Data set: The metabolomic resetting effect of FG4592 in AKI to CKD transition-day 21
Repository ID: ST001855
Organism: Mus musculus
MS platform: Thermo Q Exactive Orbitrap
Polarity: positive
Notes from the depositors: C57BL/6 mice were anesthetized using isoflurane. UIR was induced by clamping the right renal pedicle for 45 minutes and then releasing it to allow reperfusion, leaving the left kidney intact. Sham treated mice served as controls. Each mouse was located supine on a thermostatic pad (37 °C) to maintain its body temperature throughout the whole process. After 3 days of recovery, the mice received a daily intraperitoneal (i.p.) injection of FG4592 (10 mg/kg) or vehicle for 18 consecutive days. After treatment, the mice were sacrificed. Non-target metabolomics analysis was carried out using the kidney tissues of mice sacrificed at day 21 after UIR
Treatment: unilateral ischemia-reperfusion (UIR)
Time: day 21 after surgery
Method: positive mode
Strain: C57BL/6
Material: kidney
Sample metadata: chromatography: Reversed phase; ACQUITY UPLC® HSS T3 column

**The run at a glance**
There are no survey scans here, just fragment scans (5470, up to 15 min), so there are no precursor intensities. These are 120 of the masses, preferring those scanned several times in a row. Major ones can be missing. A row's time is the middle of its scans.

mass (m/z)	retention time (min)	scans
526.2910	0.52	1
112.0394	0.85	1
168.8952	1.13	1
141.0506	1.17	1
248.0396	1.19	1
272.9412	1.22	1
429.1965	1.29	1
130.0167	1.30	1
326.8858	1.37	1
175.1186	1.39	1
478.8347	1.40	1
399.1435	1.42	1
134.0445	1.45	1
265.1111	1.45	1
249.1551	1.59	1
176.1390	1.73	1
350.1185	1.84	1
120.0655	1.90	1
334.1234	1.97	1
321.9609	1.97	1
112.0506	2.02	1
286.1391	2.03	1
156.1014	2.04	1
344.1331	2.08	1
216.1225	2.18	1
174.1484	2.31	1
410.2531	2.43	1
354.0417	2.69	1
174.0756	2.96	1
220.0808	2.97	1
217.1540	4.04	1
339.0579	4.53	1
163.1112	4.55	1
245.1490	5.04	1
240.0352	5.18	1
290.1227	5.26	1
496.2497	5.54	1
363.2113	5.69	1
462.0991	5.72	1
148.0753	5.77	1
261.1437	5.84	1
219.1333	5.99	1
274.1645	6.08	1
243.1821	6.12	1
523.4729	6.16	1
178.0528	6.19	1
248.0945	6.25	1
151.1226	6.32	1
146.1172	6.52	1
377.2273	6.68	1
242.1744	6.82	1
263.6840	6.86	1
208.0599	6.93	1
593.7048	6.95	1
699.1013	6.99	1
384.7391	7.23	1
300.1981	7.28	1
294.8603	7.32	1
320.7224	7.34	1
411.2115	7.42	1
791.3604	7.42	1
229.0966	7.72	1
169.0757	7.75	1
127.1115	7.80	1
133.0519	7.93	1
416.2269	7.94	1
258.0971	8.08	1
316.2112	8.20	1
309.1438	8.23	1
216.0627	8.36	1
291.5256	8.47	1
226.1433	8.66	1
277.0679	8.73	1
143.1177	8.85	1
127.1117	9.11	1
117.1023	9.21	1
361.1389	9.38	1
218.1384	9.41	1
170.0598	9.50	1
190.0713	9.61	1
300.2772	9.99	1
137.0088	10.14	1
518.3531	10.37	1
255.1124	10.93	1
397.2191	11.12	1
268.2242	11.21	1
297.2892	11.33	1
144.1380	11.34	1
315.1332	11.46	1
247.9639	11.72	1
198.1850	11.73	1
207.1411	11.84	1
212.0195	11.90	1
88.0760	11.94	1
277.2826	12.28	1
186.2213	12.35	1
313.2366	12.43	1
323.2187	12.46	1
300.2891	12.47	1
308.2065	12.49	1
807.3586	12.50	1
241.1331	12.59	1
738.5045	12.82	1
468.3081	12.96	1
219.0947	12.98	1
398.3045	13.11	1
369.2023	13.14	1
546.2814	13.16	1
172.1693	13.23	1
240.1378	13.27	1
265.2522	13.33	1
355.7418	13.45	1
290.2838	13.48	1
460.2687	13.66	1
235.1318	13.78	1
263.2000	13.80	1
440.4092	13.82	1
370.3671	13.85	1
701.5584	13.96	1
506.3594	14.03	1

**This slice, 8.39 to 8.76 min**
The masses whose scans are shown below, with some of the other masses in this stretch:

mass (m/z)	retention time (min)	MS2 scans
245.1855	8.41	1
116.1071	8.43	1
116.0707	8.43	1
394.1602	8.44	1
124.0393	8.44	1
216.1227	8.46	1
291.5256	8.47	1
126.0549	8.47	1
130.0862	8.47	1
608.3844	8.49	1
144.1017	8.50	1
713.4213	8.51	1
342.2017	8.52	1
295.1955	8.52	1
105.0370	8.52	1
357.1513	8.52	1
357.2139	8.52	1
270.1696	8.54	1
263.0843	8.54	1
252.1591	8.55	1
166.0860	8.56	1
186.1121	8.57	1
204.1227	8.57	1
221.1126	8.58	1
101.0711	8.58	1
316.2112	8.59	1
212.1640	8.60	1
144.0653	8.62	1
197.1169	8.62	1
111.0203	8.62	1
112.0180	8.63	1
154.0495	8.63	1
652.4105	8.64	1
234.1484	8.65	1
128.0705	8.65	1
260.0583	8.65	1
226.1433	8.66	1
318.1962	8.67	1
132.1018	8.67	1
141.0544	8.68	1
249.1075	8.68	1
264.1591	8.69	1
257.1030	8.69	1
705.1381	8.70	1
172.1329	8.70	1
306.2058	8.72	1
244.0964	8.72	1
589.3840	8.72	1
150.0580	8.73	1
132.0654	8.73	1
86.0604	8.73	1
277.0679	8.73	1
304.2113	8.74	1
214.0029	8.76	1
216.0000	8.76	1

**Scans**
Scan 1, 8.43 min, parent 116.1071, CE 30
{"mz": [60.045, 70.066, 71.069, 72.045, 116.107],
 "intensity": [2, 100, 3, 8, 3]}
Ion formula C6H14NO+; adduct and structure open.
Peak assignments: 116.107 C6H14NO+ precursor; 72.045 C3H6NO+ (C3H8 lost); 70.066 C4H8N+ (C2H6O lost)

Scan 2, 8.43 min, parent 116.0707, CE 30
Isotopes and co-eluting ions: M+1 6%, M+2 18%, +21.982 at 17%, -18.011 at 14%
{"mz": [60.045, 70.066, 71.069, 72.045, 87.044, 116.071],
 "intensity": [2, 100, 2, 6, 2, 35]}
Ion formula C5H10NO2+; adduct and structure open. Class: Carboxylic acids and derivatives.
Peak assignments: 116.071 C5H10NO2+ precursor; 72.045 C3H6NO+ (C2H4O lost); 70.066 C4H8N+ (CH2O2 lost)

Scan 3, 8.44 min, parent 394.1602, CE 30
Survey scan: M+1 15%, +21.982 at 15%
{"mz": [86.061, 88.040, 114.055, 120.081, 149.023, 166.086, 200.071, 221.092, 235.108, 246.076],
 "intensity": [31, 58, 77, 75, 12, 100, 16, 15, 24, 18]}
Likely formula C18H23N3O7 ([M+H]+, ion C18H24N3O7+).
Peak assignments: 246.076 C13H12NO4+; 235.108 C12H15N2O3+; 221.092 C11H13N2O3+; 200.071 C12H10NO2+; 166.086 C9H12NO2+; 149.023 C8H5O3+; 120.081 C8H10N+; 114.055 C5H8NO2+; 88.040 C3H6NO2+; 86.061 C4H8NO+

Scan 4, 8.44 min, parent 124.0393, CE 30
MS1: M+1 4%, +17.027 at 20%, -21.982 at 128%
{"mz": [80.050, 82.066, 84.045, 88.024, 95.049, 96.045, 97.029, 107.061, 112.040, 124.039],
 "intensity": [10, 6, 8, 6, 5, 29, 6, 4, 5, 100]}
Ion formula C6H6NO2+; adduct and structure open.
Peak assignments: 124.039 C6H6NO2+ precursor; 97.029 C5H5O2+ (HCN lost); 96.045 C5H6NO+ (CO lost); 80.050 C5H6N+ (CO2 lost)

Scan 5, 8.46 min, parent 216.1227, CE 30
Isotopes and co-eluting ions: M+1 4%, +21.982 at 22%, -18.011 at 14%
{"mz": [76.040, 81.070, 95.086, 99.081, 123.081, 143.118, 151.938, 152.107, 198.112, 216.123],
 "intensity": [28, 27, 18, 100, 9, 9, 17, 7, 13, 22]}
Ion formula C10H18NO4+; adduct and structure open. Class: Carboxylic acids and derivatives.
Peak assignments: 216.123 C10H18NO4+ precursor; 198.112 C10H16NO3+ (H2O lost); 152.107 C9H14NO+ (CH2O2 + H2O lost); 123.081 C8H11O+ (C2H7NO3 lost); 99.081 C6H11O+; 95.086 C7H11+; 81.070 C6H9+; 76.040 C2H6NO2+

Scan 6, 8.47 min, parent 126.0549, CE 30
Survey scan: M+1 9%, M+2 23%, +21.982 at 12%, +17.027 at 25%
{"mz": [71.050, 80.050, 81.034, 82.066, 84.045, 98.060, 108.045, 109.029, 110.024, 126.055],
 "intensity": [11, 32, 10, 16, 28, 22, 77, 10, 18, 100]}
Likely formula C6H7NO2 ([M+H]+, ion C6H8NO2+).
Ranked candidates for C6H7NO2 [M+H]+: 4-Aminocatechol, Nc1ccc(O)c(O)c1 (0.13); 3-aminobenzene-1,2-diol, Nc1cccc(O)c1O (0.03); 4-aminobenzene-1,3-diol, Nc1ccc(O)cc1O (0.03); something else (0.81)
Peak assignments: 126.055 C6H8NO2+ precursor; 110.024 C5H4NO2+ (CH4 lost); 109.029 C6H5O2+ (NH3 lost); 108.045 C6H6NO+ (H2O lost); 98.060 C5H8NO+ (CO lost); 84.045 C4H6NO+ (C2H2O lost); 82.066 C5H8N+ (CO2 lost); 81.034 C5H5O+ (CH3NO lost); 80.050 C5H6N+ (CH2O2 lost); 71.050 C4H7O+ (C2HNO lost)

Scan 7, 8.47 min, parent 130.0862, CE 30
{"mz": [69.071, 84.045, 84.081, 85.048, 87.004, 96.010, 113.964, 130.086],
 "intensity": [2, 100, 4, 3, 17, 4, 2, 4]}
Ion formula C6H12NO2+; adduct and structure open.
Peak assignments: 130.086 C6H12NO2+ precursor; 84.081 C5H10N+ (CH2O2 lost); 84.045 C4H6NO+ (C2H6O lost)

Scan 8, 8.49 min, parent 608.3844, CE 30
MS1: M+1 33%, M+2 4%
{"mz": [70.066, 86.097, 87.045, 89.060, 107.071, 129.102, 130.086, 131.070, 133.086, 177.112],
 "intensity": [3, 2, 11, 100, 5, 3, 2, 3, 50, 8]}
[M+NH4]+ of C26H54O14. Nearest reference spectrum HO-PEG13-OH, OCCOCCOCCOCCOCCOCCOCCOCCOCCOCCOCCOCCOCCO; the fit is partial, so an isomer is as likely.
Peak assignments: 177.112 C8H17O4+; 133.086 C6H13O3+; 89.060 C4H9O2+; 87.045 C4H7O2+

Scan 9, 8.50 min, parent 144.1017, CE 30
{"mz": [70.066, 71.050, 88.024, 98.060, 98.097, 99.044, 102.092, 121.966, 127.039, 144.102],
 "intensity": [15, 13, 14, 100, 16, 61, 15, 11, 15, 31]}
Ion formula C7H14NO2+; adduct and structure open.
Peak assignments: 144.102 C7H14NO2+ precursor; 102.092 C5H12NO+ (C2H2O lost); 99.044 C5H7O2+ (C2H7N lost); 98.097 C6H12N+ (CH2O2 lost); 98.060 C5H8NO+ (C2H6O lost); 71.050 C4H7O+ (C3H7NO lost); 70.066 C4H8N+ (C3H6O2 lost)

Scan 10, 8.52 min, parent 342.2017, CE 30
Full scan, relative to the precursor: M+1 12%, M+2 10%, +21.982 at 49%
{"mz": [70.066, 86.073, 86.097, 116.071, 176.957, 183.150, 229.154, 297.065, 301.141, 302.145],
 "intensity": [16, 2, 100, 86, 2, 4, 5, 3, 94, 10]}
Likely formula C16H27N3O5 ([M+H]+, ion C16H28N3O5+).
Peak assignments: 229.154 C11H21N2O3+; 116.071 C5H10NO2+; 86.097 C5H12N+; 70.066 C4H8N+

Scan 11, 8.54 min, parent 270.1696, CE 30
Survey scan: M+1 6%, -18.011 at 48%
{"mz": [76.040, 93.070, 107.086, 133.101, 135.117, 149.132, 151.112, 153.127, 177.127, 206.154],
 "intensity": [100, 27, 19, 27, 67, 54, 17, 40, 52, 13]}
Likely formula C14H23NO4 ([M+H]+, ion C14H24NO4+). Class: Carboxylic acids and derivatives.
Ranked candidates for C14H23NO4 [M+H]+: CCCCCC1C(=O)CCC1CC(=O)NCC(=O)O (in silico) (0.12); something else (0.88)
Peak assignments: 206.154 C13H20NO+ (CH2O2 + H2O lost); 177.127 C12H17O+ (C2H7NO3 lost); 153.127 C10H17O+; 151.112 C10H15O+; 149.132 C11H17+; 135.117 C10H15+; 133.101 C10H13+; 107.086 C8H11+; 93.070 C7H9+; 76.040 C2H6NO2+

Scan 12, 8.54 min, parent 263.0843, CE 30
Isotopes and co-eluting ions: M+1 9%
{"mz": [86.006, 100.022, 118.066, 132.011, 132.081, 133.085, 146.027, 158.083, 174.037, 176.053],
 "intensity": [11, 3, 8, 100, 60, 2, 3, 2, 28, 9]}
Ion formula C13H15N2O2S+; adduct and structure open.
Peak assignments: 176.053 C10H10NS+ (C3H5NO2 lost); 174.037 C10H8NS+ (C3H7NO2 lost); 132.081 C9H10N+; 132.011 C4H6NO2S+; 118.066 C8H8N+; 86.006 C3H4NS+

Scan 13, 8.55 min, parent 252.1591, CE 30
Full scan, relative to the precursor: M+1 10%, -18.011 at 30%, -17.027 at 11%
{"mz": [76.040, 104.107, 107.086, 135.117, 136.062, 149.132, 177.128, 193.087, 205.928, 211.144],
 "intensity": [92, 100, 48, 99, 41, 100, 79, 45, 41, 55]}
Appears at about the same time as scan 11, and together they fit one molecule, C14H23NO4, as [M+H]+ there and [M+H-H2O]+ here. The ion is then C14H22NO3+.
Peak assignments: 193.087 C11H13O3+ (C3H9N lost); 177.128 C12H17O+ (C2H5NO2 lost); 149.132 C11H17+; 135.117 C10H15+; 107.086 C8H11+; 104.107 C5H14NO+; 76.040 C2H6NO2+

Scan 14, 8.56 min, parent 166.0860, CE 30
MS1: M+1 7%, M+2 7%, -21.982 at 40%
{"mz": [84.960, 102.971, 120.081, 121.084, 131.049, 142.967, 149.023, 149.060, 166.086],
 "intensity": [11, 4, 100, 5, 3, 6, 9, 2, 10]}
Ion formula C9H12NO2+; adduct and structure open.
Peak assignments: 166.086 C9H12NO2+ precursor; 120.081 C8H10N+ (CH2O2 lost)

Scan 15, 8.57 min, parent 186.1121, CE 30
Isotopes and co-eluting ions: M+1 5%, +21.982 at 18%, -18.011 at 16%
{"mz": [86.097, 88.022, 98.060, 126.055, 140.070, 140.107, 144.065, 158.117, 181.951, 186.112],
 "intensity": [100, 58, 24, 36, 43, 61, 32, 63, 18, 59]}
Ion formula C9H16NO3+; adduct and structure open.
Peak assignments: 186.112 C9H16NO3+ precursor; 158.117 C8H16NO2+ (CO lost); 144.065 C6H10NO3+ (C3H6 lost); 140.107 C8H14NO+ (CH2O2 lost); 140.070 C7H10NO2+ (C2H6O lost); 126.055 C6H8NO2+ (C3H8O lost); 98.060 C5H8NO+ (C4H8O2 lost); 86.097 C5H12N+

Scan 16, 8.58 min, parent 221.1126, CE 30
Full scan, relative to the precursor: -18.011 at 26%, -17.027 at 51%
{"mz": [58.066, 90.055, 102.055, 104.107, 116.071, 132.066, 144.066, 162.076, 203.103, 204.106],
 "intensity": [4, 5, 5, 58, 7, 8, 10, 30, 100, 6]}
Likely formula C8H16N2O5 ([M+H]+, ion C8H17N2O5+).
Ranked candidates for C8H16N2O5 [M+H]+: 5-amino-2-(2,3-dihydroxypropylamino)-5-oxopentanoic acid, NC(=O)CCC(NCC(O)CO)C(=O)O (0.08); CC(NC(CCC(N)=O)C(=O)O)C(O)O (0.06); something else (0.86)
Peak assignments: 203.103 C8H15N2O4+ (H2O lost); 162.076 C6H12NO4+ (C2H5NO lost); 144.066 C6H10NO3+ (C2H7NO2 lost); 132.066 C5H10NO3+ (C3H7NO2 lost); 116.071 C5H10NO2+; 104.107 C5H14NO+; 102.055 C4H8NO2+; 90.055 C3H8NO2+; 58.066 C3H8N+

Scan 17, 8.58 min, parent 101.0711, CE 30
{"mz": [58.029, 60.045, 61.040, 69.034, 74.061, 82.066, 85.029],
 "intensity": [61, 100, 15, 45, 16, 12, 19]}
Ion formula C4H9N2O+; adduct and structure open.
Peak assignments: 74.061 C3H8NO+ (HCN lost); 60.045 C2H6NO+ (C2H3N lost); 58.029 C2H4NO+ (C2H5N lost)

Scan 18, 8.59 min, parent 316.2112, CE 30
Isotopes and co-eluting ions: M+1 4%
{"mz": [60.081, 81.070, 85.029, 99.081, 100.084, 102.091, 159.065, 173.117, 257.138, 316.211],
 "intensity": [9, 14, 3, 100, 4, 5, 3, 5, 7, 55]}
Ion formula C16H30NO5+; adduct and structure open.
Peak assignments: 316.211 C16H30NO5+ precursor; 257.138 C13H21O5+ (C3H9N lost); 173.117 C9H17O3+; 102.091 C5H12NO+; 99.081 C6H11O+; 81.070 C6H9+; 60.081 C3H10N+

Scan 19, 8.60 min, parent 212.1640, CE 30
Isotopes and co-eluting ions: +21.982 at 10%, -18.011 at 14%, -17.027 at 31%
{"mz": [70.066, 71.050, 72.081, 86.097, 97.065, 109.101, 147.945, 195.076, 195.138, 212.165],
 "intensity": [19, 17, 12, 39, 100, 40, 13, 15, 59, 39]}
Ion formula C12H22NO2+; adduct and structure open.
Peak assignments: 212.165 C12H22NO2+ precursor; 195.138 C12H19O2+ (NH3 lost); 109.101 C8H13+; 97.065 C6H9O+; 86.097 C5H12N+; 72.081 C4H10N+; 71.050 C4H7O+; 70.066 C4H8N+

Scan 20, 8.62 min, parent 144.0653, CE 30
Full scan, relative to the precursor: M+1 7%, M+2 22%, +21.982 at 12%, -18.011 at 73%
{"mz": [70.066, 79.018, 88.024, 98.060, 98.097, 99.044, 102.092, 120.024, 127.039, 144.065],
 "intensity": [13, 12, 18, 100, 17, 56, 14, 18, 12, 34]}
Ion formula C6H10NO3+; adduct and structure open.
Peak assignments: 144.065 C6H10NO3+ precursor; 127.039 C6H7O3+ (NH3 lost); 99.044 C5H7O2+ (CH3NO lost); 98.060 C5H8NO+ (CH2O2 lost); 79.018 C5H3O+; 70.066 C4H8N+ (C2H2O3 lost)

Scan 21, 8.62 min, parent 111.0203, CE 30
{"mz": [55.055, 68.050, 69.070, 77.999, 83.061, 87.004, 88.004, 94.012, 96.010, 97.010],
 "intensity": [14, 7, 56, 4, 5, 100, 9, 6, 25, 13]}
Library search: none. No formula scored well. The spectrum may be mixed.

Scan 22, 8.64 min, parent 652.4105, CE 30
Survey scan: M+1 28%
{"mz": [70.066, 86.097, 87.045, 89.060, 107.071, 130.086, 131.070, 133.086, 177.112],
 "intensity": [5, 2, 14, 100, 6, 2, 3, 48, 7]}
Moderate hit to HO-PEG14-OH, OCCOCCOCCOCCOCCOCCOCCOCCOCCOCCOCCOCCOCCOCCO; C28H58O15 as [M+NH4]+. The formula is firmer than the structure.
Peak assignments: 177.112 C8H17O4+; 133.086 C6H13O3+; 131.070 C6H11O3+; 89.060 C4H9O2+; 87.045 C4H7O2+

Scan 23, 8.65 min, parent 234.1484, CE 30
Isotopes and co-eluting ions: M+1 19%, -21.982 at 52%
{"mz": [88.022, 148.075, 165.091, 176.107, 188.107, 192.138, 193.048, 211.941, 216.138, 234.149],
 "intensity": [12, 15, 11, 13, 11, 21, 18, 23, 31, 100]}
Ion formula C14H20NO2+; adduct and structure open.
Peak assignments: 234.149 C14H20NO2+ precursor; 216.138 C14H18NO+ (H2O lost); 192.138 C12H18NO+ (C2H2O lost); 188.107 C12H14NO+ (C2H6O lost); 176.107 C11H14NO+ (C3H6O lost); 165.091 C10H13O2+ (C4H7N lost); 148.075 C9H10NO+ (C5H10O lost)

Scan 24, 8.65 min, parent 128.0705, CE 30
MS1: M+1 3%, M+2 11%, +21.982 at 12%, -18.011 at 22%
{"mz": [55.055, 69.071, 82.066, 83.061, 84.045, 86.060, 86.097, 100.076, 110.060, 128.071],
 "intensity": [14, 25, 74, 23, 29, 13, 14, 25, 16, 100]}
Ion formula C6H10NO2+; adduct and structure open.
Peak assignments: 128.071 C6H10NO2+ precursor; 110.060 C6H8NO+ (H2O lost); 100.076 C5H10NO+ (CO lost); 86.060 C4H8NO+ (C2H2O lost); 84.045 C4H6NO+ (C2H4O lost); 82.066 C5H8N+ (CH2O2 lost); 69.071 C5H9+ (CHNO2 lost); 55.055 C4H7+ (C2H3NO2 lost)

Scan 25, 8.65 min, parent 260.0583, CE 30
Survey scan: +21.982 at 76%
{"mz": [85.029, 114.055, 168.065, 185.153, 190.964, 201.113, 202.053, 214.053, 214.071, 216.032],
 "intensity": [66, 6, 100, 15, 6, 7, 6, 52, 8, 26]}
Best ion formula, uncertain: C10H14NO5S+.
Peak assignments: 216.032 C8H10NO4S+ (C2H4O lost); 214.071 C9H12NO5+ (CH2S lost); 214.053 C9H12NO3S+ (CH2O2 lost); 202.053 C8H12NO3S+ (C2H2O2 lost); 168.065 C8H10NO3+ (C2H4O2S lost); 114.055 C5H8NO2+; 85.029 C4H5O2+

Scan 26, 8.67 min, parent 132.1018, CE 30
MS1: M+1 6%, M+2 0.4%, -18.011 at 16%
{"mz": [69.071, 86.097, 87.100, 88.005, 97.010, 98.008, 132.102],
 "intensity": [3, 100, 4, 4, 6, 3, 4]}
Likely formula C6H13NO2 ([M+H]+, ion C6H14NO2+). Class: Carboxylic acids and derivatives.
Ranked candidates for C6H13NO2 [M+H]+: Leucine, CC(C)CC(N)C(=O)O (0.13); Isoleucine, CCC(C)C(N)C(=O)O (0.06); Norleucine, CCCCC(N)C(=O)O (0.04); something else (0.77)
Peak assignments: 132.102 C6H14NO2+ precursor; 86.097 C5H12N+ (CH2O2 lost)

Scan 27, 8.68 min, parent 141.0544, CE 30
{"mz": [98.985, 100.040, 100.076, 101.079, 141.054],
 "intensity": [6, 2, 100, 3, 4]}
Ion formula C7H9O3+; adduct and structure open. This ion alone may not settle the call. Much of the strong signal is not assigned to this ion. The spectrum may be mixed.

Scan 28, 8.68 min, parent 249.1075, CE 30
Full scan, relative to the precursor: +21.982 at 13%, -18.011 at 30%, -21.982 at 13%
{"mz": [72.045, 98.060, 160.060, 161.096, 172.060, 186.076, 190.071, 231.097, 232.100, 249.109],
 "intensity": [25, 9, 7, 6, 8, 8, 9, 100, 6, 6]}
Likely formula C9H16N2O6 ([M+H]+, ion C9H17N2O6+).
Peak assignments: 249.109 C9H17N2O6+ precursor; 231.097 C9H15N2O5+ (H2O lost); 190.071 C7H12NO5+ (C2H5NO lost); 186.076 C8H12NO4+ (CH5NO2 lost); 172.060 C7H10NO4+ (C2H7NO2 lost); 160.060 C6H10NO4+ (C3H7NO2 lost); 98.060 C5H8NO+; 72.045 C3H6NO+

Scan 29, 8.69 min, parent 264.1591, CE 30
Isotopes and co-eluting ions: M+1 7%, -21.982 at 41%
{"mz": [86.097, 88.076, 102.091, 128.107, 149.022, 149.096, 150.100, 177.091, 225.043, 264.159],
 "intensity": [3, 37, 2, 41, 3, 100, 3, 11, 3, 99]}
Ion formula C15H22NO3+; adduct and structure open. Class: Organooxygen compounds.
Peak assignments: 264.159 C15H22NO3+ precursor; 177.091 C11H13O2+ (C4H9NO lost); 149.096 C10H13O+; 128.107 C7H14NO+; 88.076 C4H10NO+

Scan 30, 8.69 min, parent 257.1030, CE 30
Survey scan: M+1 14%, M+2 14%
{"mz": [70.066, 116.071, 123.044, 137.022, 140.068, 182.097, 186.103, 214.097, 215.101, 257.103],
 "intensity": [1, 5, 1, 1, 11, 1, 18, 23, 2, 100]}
Likely formula C13H12N4O2 ([M+H]+, ion C13H13N4O2+). Class: Pteridines and derivatives.
Ranked candidates for C13H12N4O2 [M+H]+: Lumiflavin, Cc1cc2nc3c(O)nc(=O)nc-3n(C)c2cc1C (0.44); something else (0.56)
Peak assignments: 257.103 C13H13N4O2+ precursor; 214.097 C12H12N3O+ (HNCO lost); 186.103 C11H12N3+ (C2HNO2 lost); 123.044 C7H7O2+; 70.066 C4H8N+

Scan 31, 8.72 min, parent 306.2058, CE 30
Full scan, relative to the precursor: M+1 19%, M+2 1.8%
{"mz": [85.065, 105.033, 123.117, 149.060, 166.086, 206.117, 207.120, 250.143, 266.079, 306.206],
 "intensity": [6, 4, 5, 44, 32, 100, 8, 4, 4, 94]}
Likely formula C18H27NO3 ([M+H]+, ion C18H28NO3+).
Ranked candidates for C18H27NO3 [M+H]+: CC1(C)CC(O)CC(C)(C)N1CCOC(=O)c1ccccc1 (in silico) (0.20); something else (0.80)
Peak assignments: 306.206 C18H28NO3+ precursor; 250.143 C14H20NO3+ (C4H8 lost); 206.117 C12H16NO2+; 166.086 C9H12NO2+; 149.060 C9H9O2+; 123.117 C9H15+; 105.033 C7H5O+; 85.065 C5H9O+

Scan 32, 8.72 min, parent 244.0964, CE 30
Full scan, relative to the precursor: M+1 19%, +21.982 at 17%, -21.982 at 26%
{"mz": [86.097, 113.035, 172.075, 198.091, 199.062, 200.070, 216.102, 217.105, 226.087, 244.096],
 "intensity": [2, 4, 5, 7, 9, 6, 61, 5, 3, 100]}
Likely formula C14H13NO3 ([M+H]+, ion C14H14NO3+).
Ranked candidates for C14H13NO3 [M+H]+: 9-(2-hydroxyethyl)carbazole-3,6-diol, OCCn1c2ccc(O)cc2c2cc(O)ccc21 (0.21); 9-(2-hydroxyethyl)carbazole-2,7-diol, OCCn1c2cc(O)ccc2c2ccc(O)cc21 (0.14); 9-(2-hydroxyethyl)carbazole-2,3-diol, OCCn1c2ccccc2c2cc(O)c(O)cc21 (0.11); 9-(2-hydroxyethyl)carbazole-3,4-diol, OCCn1c2ccccc2c2c(O)c(O)ccc21 (0.05); 9-(2-hydroxyethyl)carbazole-4,5-diol, OCCn1c2cccc(O)c2c2c(O)cccc21 (0.03); something else (0.46)
Peak assignments: 244.096 C14H14NO3+ precursor; 226.087 C14H12NO2+ (H2O lost); 216.102 C13H14NO2+ (CO lost); 200.070 C12H10NO2+ (C2H4O lost); 199.062 C12H9NO2+•; 198.091 C13H12NO+ (CH2O2 lost); 172.075 C11H10NO+ (C3H4O2 lost)

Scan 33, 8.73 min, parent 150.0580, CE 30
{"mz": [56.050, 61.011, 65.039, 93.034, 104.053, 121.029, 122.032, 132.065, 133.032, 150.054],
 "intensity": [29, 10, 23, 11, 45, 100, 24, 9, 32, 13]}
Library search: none. No formula scored well. Mass differences fit NH3 to 133.032, CH2O2 to 104.053. The spectrum may be mixed.

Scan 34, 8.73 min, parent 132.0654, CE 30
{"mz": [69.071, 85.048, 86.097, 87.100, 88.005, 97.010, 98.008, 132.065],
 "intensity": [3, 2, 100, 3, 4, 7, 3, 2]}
Best ion formula, uncertain: C5H10NO3+. Much of the strong signal is not assigned to this ion. The spectrum may be mixed.

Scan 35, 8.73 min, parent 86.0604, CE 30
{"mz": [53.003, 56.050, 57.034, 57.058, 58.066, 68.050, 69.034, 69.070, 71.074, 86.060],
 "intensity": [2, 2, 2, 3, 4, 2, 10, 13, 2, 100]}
Likely formula C4H7NO ([M+H]+, ion C4H8NO+). The spectrum may be mixed.
Ranked candidates: 2-Pyrrolidinone, OC1=NCCC1 as [M+H]+ (0.12); gamma-Aminobutyric acid, NCCCC(=O)O as [M+H-H2O]+ (0.04); something else (0.84)
Peak assignments: 86.060 C4H8NO+ precursor; 69.034 C4H5O+ (NH3 lost); 68.050 C4H6N+ (H2O lost); 58.066 C3H8N+ (CO lost); 57.034 C3H5O+ (CH3N lost); 56.050 C3H6N+ (CH2O lost)

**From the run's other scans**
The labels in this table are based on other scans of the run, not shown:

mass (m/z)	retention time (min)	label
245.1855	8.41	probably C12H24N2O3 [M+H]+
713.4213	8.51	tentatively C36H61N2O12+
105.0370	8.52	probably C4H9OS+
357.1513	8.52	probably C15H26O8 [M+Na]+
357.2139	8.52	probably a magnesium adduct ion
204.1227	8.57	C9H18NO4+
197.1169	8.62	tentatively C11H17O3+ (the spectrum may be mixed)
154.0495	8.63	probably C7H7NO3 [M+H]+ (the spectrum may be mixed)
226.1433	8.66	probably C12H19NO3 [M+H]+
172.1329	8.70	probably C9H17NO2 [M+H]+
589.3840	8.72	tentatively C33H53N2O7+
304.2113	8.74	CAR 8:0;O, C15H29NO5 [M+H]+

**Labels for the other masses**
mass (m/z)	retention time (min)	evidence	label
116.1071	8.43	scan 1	C6H14NO+
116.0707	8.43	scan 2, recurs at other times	C5H10NO2+ (perhaps background, or a peak's tail)
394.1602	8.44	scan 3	probably C18H23N3O7 [M+H]+
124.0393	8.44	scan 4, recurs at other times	C6H6NO2+ (perhaps background, or a peak's tail)
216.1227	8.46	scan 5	C10H18NO4+
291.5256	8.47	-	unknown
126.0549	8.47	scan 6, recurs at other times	probably C6H7NO2 [M+H]+ (perhaps background, or a peak's tail)
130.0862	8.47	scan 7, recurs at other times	C6H12NO2+ (perhaps background, or a peak's tail)
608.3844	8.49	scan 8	tentatively HO-PEG13-OH or an isomer, C26H54O14 [M+NH4]+, usually a lab contaminant
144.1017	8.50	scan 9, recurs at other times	C7H14NO2+ (perhaps background, or a peak's tail)
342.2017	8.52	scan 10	probably C16H27N3O5 [M+H]+
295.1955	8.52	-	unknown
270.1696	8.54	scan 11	probably C14H23NO4 [M+H]+
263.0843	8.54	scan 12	C13H15N2O2S+
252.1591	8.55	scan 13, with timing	probably [M+H-H2O]+ of the molecule that gives 270.1696 (C14H23NO4)
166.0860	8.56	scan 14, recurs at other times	C9H12NO2+ (perhaps background, or a peak's tail)
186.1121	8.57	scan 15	C9H16NO3+
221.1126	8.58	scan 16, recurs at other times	probably C8H16N2O5 [M+H]+ (perhaps background, or a peak's tail)
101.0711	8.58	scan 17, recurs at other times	C4H9N2O+ (perhaps background, or a peak's tail)
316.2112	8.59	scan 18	C16H30NO5+
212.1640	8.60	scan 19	C12H22NO2+
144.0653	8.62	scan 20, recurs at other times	C6H10NO3+ (perhaps background, or a peak's tail)
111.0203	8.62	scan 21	unknown
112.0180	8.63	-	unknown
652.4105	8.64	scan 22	tentatively HO-PEG14-OH or an isomer, C28H58O15 [M+NH4]+, usually a lab contaminant
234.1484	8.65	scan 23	C14H20NO2+
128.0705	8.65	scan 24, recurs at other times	C6H10NO2+ (perhaps background, or a peak's tail)
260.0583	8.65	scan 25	tentatively C10H14NO5S+
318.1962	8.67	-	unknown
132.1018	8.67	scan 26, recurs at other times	probably C6H13NO2 [M+H]+ (perhaps background, or a peak's tail)
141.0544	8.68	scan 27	probably C7H9O3+ (the spectrum may be mixed)
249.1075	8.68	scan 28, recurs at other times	probably C9H16N2O6 [M+H]+ (perhaps background, or a peak's tail)
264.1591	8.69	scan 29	C15H22NO3+
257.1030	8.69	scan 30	probably C13H12N4O2 [M+H]+
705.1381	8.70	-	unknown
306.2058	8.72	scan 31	probably C18H27NO3 [M+H]+
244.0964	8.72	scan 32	probably C14H13NO3 [M+H]+
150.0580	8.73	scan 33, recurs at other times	unknown (perhaps background, or a peak's tail)
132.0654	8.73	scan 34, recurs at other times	tentatively C5H10NO3+ (the spectrum may be mixed) (perhaps background, or a peak's tail)
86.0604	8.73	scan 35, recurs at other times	probably C4H7NO [M+H]+ (the spectrum may be mixed) (perhaps background, or a peak's tail)
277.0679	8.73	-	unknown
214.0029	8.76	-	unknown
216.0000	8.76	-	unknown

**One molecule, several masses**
- At 8.54 min, 2 masses probably come from one molecule, C14H23NO4: 270.1696 [M+H]+ and 252.1591 [M+H-H2O]+.